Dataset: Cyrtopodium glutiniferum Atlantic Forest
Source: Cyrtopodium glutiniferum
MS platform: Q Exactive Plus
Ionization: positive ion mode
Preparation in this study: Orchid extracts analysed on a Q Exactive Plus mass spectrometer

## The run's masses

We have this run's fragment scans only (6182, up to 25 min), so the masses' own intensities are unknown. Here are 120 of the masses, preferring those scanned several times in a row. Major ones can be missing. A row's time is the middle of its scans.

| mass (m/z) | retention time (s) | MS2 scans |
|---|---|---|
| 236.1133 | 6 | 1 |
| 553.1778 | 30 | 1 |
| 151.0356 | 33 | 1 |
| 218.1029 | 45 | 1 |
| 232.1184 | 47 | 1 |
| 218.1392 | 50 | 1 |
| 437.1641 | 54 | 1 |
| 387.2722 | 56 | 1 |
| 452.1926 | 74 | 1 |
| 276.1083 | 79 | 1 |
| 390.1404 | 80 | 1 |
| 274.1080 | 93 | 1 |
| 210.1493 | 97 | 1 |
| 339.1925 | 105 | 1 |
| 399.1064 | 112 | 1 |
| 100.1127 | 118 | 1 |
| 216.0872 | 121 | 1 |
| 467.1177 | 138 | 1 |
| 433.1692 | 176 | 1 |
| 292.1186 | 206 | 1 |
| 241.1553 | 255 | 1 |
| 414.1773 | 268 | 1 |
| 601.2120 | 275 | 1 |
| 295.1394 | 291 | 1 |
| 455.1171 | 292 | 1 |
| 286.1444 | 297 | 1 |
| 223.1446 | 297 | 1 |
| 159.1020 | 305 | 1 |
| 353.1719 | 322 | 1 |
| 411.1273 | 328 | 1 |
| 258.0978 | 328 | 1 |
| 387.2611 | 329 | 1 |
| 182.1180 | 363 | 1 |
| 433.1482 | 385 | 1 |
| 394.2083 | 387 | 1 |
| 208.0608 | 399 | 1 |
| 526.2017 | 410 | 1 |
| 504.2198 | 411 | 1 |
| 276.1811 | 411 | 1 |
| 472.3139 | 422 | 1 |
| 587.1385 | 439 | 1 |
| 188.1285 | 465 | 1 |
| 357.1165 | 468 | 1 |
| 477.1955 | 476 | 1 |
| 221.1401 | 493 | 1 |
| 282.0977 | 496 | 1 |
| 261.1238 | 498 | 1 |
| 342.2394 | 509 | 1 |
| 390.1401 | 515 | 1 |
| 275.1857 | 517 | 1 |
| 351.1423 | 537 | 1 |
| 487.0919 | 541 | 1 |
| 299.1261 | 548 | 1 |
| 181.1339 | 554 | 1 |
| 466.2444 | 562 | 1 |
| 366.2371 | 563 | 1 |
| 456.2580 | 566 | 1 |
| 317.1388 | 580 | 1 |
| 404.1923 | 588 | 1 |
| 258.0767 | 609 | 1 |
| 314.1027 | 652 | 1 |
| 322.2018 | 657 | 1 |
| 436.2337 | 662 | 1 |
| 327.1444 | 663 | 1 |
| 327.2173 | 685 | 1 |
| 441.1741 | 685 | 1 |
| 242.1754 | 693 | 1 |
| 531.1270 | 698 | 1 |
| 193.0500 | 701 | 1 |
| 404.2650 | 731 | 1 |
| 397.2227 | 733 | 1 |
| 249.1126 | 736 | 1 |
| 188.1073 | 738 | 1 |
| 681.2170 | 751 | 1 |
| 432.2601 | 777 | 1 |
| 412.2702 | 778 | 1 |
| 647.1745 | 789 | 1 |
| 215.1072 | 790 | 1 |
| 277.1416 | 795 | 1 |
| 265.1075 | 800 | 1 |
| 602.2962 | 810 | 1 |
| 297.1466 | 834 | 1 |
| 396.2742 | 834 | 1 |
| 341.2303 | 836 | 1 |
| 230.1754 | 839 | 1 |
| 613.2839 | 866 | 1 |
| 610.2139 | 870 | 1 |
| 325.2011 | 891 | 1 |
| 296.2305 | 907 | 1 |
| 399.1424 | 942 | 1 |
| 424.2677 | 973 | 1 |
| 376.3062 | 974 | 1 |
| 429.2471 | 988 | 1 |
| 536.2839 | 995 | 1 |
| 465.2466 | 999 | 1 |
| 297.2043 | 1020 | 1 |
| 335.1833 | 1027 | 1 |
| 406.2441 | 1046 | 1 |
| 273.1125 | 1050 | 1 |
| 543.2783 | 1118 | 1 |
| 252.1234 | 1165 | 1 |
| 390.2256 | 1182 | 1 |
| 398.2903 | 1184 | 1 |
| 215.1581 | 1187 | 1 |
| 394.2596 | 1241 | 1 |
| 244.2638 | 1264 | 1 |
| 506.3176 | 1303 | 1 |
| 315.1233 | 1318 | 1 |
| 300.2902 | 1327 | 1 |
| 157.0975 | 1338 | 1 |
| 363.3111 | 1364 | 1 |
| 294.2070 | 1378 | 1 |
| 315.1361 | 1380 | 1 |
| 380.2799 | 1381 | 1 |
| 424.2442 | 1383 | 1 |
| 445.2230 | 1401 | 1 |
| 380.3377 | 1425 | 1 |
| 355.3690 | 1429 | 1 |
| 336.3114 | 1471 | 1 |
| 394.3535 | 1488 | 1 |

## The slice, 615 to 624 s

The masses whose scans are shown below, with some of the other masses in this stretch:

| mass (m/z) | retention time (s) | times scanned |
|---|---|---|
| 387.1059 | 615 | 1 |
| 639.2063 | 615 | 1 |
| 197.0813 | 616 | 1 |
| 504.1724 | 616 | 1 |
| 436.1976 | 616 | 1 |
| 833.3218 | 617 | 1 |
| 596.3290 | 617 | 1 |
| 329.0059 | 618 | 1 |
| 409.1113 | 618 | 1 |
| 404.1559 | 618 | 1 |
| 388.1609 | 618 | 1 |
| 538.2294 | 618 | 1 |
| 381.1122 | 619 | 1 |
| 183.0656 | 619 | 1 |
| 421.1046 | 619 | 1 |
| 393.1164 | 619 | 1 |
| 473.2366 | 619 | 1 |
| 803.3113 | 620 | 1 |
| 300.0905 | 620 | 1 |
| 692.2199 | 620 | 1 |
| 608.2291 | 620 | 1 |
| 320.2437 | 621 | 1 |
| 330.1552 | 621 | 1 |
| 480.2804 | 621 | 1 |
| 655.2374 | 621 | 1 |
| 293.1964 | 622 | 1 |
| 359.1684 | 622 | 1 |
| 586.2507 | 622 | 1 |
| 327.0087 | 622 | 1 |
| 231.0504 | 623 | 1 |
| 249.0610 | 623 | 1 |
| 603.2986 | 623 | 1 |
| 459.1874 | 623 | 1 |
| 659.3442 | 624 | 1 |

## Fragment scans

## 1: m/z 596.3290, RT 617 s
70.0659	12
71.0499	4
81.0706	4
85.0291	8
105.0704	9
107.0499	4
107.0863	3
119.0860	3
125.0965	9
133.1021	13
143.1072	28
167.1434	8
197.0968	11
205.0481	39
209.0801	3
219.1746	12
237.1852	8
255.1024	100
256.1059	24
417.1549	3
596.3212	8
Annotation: Likely formula C27H46O13 ([M+NH4]+, ion C27H50NO13+).
Assigned peaks: 85.0291 = C4H5O2+; 105.0704 = C8H9+; 125.0965 = C8H13O+; 133.1021 = C10H13+; 143.1072 = C8H15O2+; 167.1434 = C11H19O+; 197.0968 = C14H13O+; 219.1746 = C15H23O+; 255.1024 = C16H15O3+

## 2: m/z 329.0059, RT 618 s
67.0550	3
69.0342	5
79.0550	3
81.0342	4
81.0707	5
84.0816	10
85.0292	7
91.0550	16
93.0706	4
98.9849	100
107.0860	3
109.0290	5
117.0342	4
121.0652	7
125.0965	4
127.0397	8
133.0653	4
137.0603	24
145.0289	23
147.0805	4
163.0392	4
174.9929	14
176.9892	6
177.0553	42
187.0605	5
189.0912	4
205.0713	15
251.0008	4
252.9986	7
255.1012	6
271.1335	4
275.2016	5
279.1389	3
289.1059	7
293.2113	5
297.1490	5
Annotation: Best ion formula, uncertain: C9H19Cl3O4P+. The selected precursor is its M+2 isotope peak.

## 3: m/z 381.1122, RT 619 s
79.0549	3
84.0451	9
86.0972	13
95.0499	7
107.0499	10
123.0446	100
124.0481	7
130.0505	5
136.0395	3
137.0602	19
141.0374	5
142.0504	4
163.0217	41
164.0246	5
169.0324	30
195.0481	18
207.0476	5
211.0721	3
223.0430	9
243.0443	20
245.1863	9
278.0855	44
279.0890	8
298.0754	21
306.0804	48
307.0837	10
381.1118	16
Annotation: Best ion formula, uncertain: C17H21N2O6S+.
Assigned peaks: 84.0451 = C4H6NO+; 86.0972 = C5H12N+; 95.0499 = C6H7O+; 107.0499 = C7H7O+; 123.0446 = C7H7O2+; 130.0505 = C5H8NO3+; 137.0602 = C8H9O2+; 141.0374 = C7H9OS+; 142.0504 = C6H8NO3+; 163.0217 = C9H7OS+; 169.0324 = C8H9O2S+; 195.0481 = C10H11O2S+ (loss of C7H10N2O4); 207.0476 = C11H11O2S+ (loss of C6H10N2O4); 223.0430 = C11H11O3S+ (loss of C6H10N2O3); 243.0443 = C9H11N2O4S+ (loss of C8H10O2); 278.0855 = C14H16NO3S+ (loss of C3H5NO3); 298.0754 = C13H16NO5S+ (loss of C4H5NO); 306.0804 = C15H16NO4S+ (loss of C2H5NO2); 381.1118 = precursor

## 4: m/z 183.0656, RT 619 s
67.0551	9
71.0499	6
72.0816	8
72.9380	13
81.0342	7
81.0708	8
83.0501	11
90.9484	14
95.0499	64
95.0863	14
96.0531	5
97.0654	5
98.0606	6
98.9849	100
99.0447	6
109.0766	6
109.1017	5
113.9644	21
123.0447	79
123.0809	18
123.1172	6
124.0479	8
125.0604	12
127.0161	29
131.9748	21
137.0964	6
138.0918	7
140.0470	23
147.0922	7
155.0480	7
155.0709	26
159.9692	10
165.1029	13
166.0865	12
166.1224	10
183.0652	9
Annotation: Likely formula C9H10O4 ([M+H]+, ion C9H11O4+).
Assigned peaks: 67.0551 = C5H7+ (loss of C4H4O4); 71.0499 = C4H7O+ (loss of C5H4O3); 81.0342 = C5H5O+ (loss of C4H6O3); 81.0708 = C6H9+ (loss of C3H2O4); 83.0501 = C5H7O+ (loss of C4H4O3); 95.0499 = C6H7O+ (loss of C3H4O3); 95.0863 = C7H11+ (loss of C2O4); 97.0654 = C6H9O+ (loss of C3H2O3); 99.0447 = C5H7O2+ (loss of C4H4O2); 123.0447 = C7H7O2+ (loss of C2H4O2); 125.0604 = C7H9O2+ (loss of C2H2O2); 140.0470 = C7H8O3+•; 155.0709 = C8H11O3+ (loss of CO); 183.0652 = precursor

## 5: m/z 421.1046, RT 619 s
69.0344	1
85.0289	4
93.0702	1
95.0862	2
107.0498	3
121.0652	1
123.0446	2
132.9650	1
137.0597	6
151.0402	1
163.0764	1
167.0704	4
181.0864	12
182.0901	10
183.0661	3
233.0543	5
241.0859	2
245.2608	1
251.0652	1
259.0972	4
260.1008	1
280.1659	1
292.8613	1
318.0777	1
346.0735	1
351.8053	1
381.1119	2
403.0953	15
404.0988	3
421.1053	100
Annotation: Precursor loses H2O to 403.0953. By mass alone: 123.0446 C7H7O2+, 121.0652 C8H9O+, 107.0498 C7H7O+, 95.0862 C7H11+, 93.0702 C7H9+, 85.0289 C4H5O2+.

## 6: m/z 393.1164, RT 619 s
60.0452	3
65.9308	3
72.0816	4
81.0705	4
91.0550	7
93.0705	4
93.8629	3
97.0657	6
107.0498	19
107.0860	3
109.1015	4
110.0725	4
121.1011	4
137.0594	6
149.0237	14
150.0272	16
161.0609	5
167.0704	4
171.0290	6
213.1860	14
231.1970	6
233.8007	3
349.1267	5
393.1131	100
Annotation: Precursor loses CO2 to 349.1267. By mass alone: 149.0237 C8H5O3+, 109.1015 C8H13+, 107.0860 C8H11+, 107.0498 C7H7O+, 97.0657 C6H9O+, 93.0705 C7H9+, 91.0550 C7H7+, 81.0705 C6H9+, 72.0816 C4H10N+, 60.0452 C2H6NO+. Often a marker: 149.0237 (phthalate), 91.0550 (benzyl or tropylium); isomers are possible.

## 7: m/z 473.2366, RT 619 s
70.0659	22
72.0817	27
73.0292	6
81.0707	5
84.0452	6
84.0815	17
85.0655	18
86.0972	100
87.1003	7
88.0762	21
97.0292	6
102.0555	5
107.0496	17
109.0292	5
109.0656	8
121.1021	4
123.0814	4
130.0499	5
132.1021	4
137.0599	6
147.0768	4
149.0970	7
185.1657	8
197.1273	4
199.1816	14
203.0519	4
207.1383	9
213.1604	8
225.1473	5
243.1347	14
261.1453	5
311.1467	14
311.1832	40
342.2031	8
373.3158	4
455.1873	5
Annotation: By mass alone: 149.0970 C10H13O+, 109.0656 C7H9O+, 107.0496 C7H7O+, 97.0292 C5H5O2+, 88.0762 C4H10NO+, 86.0972 C5H12N+, 85.0655 C5H9O+, 84.0815 C5H10N+, 84.0452 C4H6NO+, 73.0292 C3H5O2+, 70.0659 C4H8N+. Often a marker: 86.0972 (leucine or isoleucine immonium), 84.0815 (lysine or pipecolate immonium), 70.0659 (proline immonium); isomers are possible.

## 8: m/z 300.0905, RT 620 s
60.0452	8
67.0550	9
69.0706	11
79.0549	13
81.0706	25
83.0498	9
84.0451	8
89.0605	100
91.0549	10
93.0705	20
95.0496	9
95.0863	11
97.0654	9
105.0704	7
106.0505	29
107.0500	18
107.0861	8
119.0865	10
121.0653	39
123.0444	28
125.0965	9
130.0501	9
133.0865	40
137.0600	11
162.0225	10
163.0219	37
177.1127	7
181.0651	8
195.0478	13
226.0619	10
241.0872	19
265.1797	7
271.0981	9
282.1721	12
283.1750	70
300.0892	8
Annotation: By mass alone: 133.0865 C6H13O3+, 130.0501 C5H8NO3+, 125.0965 C8H13O+, 123.0444 C7H7O2+, 121.0653 C8H9O+, 119.0865 C9H11+, 107.0861 C8H11+, 107.0500 C7H7O+, 106.0505 C3H8NO3+, 105.0704 C8H9+, 97.0654 C6H9O+, 95.0863 C7H11+, 95.0496 C6H7O+, 93.0705 C7H9+, 91.0549 C7H7+, 89.0605 C4H9O2+, 84.0451 C4H6NO+, 83.0498 C5H7O+, 81.0706 C6H9+, 79.0549 C6H7+, 69.0706 C5H9+, 67.0550 C5H7+, 60.0452 C2H6NO+. Often a marker: 133.0865 (polyethylene glycol unit), 89.0605 (polyethylene glycol unit); isomers are possible.

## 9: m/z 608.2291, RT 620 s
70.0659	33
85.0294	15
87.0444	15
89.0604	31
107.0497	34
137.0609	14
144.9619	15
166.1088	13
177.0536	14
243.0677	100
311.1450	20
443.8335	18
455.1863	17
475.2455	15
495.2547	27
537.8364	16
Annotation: By mass alone: 137.0609 C8H9O2+, 107.0497 C7H7O+, 89.0604 C4H9O2+, 87.0444 C4H7O2+, 70.0659 C4H8N+. Often a marker: 89.0604 (polyethylene glycol unit), 70.0659 (proline immonium); isomers are possible.

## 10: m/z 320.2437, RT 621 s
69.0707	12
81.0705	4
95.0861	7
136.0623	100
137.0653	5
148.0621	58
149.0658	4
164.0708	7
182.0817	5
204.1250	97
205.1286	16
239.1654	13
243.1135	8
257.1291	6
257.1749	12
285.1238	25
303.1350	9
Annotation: Best ion formula, uncertain: C16H34NO5+. A better scan would help confirm this.
Assigned peaks: 69.0707 = C5H9+; 81.0705 = C6H9+; 95.0861 = C7H11+; 148.0621 = C5H10NO4+ (loss of C11H24O); 204.1250 = C9H18NO4+ (loss of C7H16O); 239.1654 = C14H23O3+

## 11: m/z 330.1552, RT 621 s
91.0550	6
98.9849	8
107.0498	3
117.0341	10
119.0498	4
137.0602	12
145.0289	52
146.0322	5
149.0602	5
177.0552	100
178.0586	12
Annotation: Best ion formula, uncertain: C15H24NO7+.
Assigned peaks: 91.0550 = C7H7+; 117.0341 = C8H5O+; 137.0602 = C8H9O2+ (loss of C7H15NO5); 145.0289 = C9H5O2+; 149.0602 = C9H9O2+ (loss of C6H15NO5); 177.0552 = C10H9O3+

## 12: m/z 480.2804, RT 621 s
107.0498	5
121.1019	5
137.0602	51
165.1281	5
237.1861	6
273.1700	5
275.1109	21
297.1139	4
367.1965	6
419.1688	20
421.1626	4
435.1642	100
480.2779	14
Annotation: Best ion formula, uncertain: C22H42NO10+. Another ion of the same compound would help confirm this. Much of the strong signal is not assigned to this ion.

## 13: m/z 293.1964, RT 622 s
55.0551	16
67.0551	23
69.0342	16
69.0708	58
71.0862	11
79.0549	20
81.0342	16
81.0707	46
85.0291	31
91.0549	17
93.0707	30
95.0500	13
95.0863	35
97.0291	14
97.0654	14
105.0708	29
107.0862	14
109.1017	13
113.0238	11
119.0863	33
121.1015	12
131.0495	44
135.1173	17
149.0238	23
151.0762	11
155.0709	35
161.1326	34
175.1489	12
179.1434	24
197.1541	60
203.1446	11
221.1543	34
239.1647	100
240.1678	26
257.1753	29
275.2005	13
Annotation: Likely formula C14H28O6 ([M+H]+, ion C14H29O6+).
Assigned peaks: 55.0551 = C4H7+; 67.0551 = C5H7+; 69.0342 = C4H5O+; 69.0708 = C5H9+; 71.0862 = C5H11+; 79.0549 = C6H7+; 81.0342 = C5H5O+; 81.0707 = C6H9+; 85.0291 = C4H5O2+; 91.0549 = C7H7+; 93.0707 = C7H9+; 95.0500 = C6H7O+; 95.0863 = C7H11+; 97.0291 = C5H5O2+; 97.0654 = C6H9O+; 105.0708 = C8H9+; 107.0862 = C8H11+; 109.1017 = C8H13+; 113.0238 = C5H5O3+; 119.0863 = C9H11+; 121.1015 = C9H13+; 131.0495 = C9H7O+; 135.1173 = C10H15+; 151.0762 = C9H11O2+; 155.0709 = C8H11O3+; 161.1326 = C12H17+; 175.1489 = C13H19+; 179.1434 = C12H19O+; 197.1541 = C12H21O2+; 203.1446 = C14H19O+; 221.1543 = C14H21O2+; 239.1647 = C14H23O3+ (loss of 3 H2O); 257.1753 = C14H25O4+ (loss of 2 H2O)

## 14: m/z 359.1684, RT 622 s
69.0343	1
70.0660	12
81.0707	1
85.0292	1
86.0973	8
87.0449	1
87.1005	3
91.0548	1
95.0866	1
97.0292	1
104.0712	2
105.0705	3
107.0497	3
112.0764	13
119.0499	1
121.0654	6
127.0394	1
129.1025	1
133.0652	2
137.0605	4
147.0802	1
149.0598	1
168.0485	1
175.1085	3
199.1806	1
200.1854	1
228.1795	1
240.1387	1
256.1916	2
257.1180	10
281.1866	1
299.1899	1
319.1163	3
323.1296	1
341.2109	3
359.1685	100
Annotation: By mass alone: 137.0605 C8H9O2+, 127.0394 C6H7O3+, 121.0654 C8H9O+, 112.0764 C6H10NO+, 107.0497 C7H7O+, 105.0705 C8H9+, 104.0712 C4H10NO2+, 91.0548 C7H7+, 86.0973 C5H12N+, 85.0292 C4H5O2+, 70.0660 C4H8N+, 69.0343 C4H5O+. Often a marker: 86.0973 (leucine or isoleucine immonium), 70.0660 (proline immonium); isomers are possible.

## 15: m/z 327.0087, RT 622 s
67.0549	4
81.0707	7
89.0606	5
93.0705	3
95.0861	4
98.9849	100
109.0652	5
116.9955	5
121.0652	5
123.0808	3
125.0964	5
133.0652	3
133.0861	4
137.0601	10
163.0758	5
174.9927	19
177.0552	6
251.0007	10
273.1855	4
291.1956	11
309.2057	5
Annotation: Best ion formula, uncertain: C9H19Cl3O4P+.

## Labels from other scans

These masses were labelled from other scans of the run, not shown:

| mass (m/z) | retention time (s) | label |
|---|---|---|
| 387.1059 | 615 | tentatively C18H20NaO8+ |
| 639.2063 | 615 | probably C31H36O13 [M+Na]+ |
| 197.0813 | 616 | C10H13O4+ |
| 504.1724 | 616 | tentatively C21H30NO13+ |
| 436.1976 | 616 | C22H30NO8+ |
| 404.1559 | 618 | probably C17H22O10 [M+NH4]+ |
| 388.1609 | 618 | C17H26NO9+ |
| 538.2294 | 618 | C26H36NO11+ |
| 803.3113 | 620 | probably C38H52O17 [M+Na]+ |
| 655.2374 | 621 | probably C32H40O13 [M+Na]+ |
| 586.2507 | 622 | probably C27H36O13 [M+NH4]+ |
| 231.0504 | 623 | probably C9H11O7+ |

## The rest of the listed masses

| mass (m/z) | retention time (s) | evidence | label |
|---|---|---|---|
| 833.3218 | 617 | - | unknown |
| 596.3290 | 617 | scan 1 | probably C27H46O13 [M+NH4]+ |
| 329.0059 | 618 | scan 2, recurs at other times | perhaps an isotope peak of C9H19Cl3O4P+ (perhaps background, or a peak's tail) |
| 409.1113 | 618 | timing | probably [M+Na]+ of the molecule that gives 404.1559 (C17H22O10) |
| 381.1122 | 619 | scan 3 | tentatively C17H21N2O6S+ |
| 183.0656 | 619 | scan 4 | probably C9H10O4 [M+H]+ |
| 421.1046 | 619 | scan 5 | unknown |
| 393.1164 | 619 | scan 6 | unknown |
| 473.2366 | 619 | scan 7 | unknown |
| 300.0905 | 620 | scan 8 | unknown |
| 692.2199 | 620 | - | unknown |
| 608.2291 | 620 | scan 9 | unknown |
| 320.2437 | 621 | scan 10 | tentatively C16H34NO5+ |
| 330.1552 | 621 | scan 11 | tentatively C15H24NO7+ |
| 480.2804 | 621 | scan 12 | tentatively C22H42NO10+ (the spectrum may be mixed) |
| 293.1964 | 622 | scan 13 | probably C14H28O6 [M+H]+ |
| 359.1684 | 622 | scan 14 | unknown |
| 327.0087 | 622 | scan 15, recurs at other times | tentatively C9H19Cl3O4P+ (perhaps background, or a peak's tail) |
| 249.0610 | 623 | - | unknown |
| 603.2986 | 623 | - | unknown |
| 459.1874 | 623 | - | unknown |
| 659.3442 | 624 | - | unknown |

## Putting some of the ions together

- At 618 s, 2 masses probably come from one molecule, C17H22O10: 404.1559 [M+NH4]+ and 409.1113 [M+Na]+.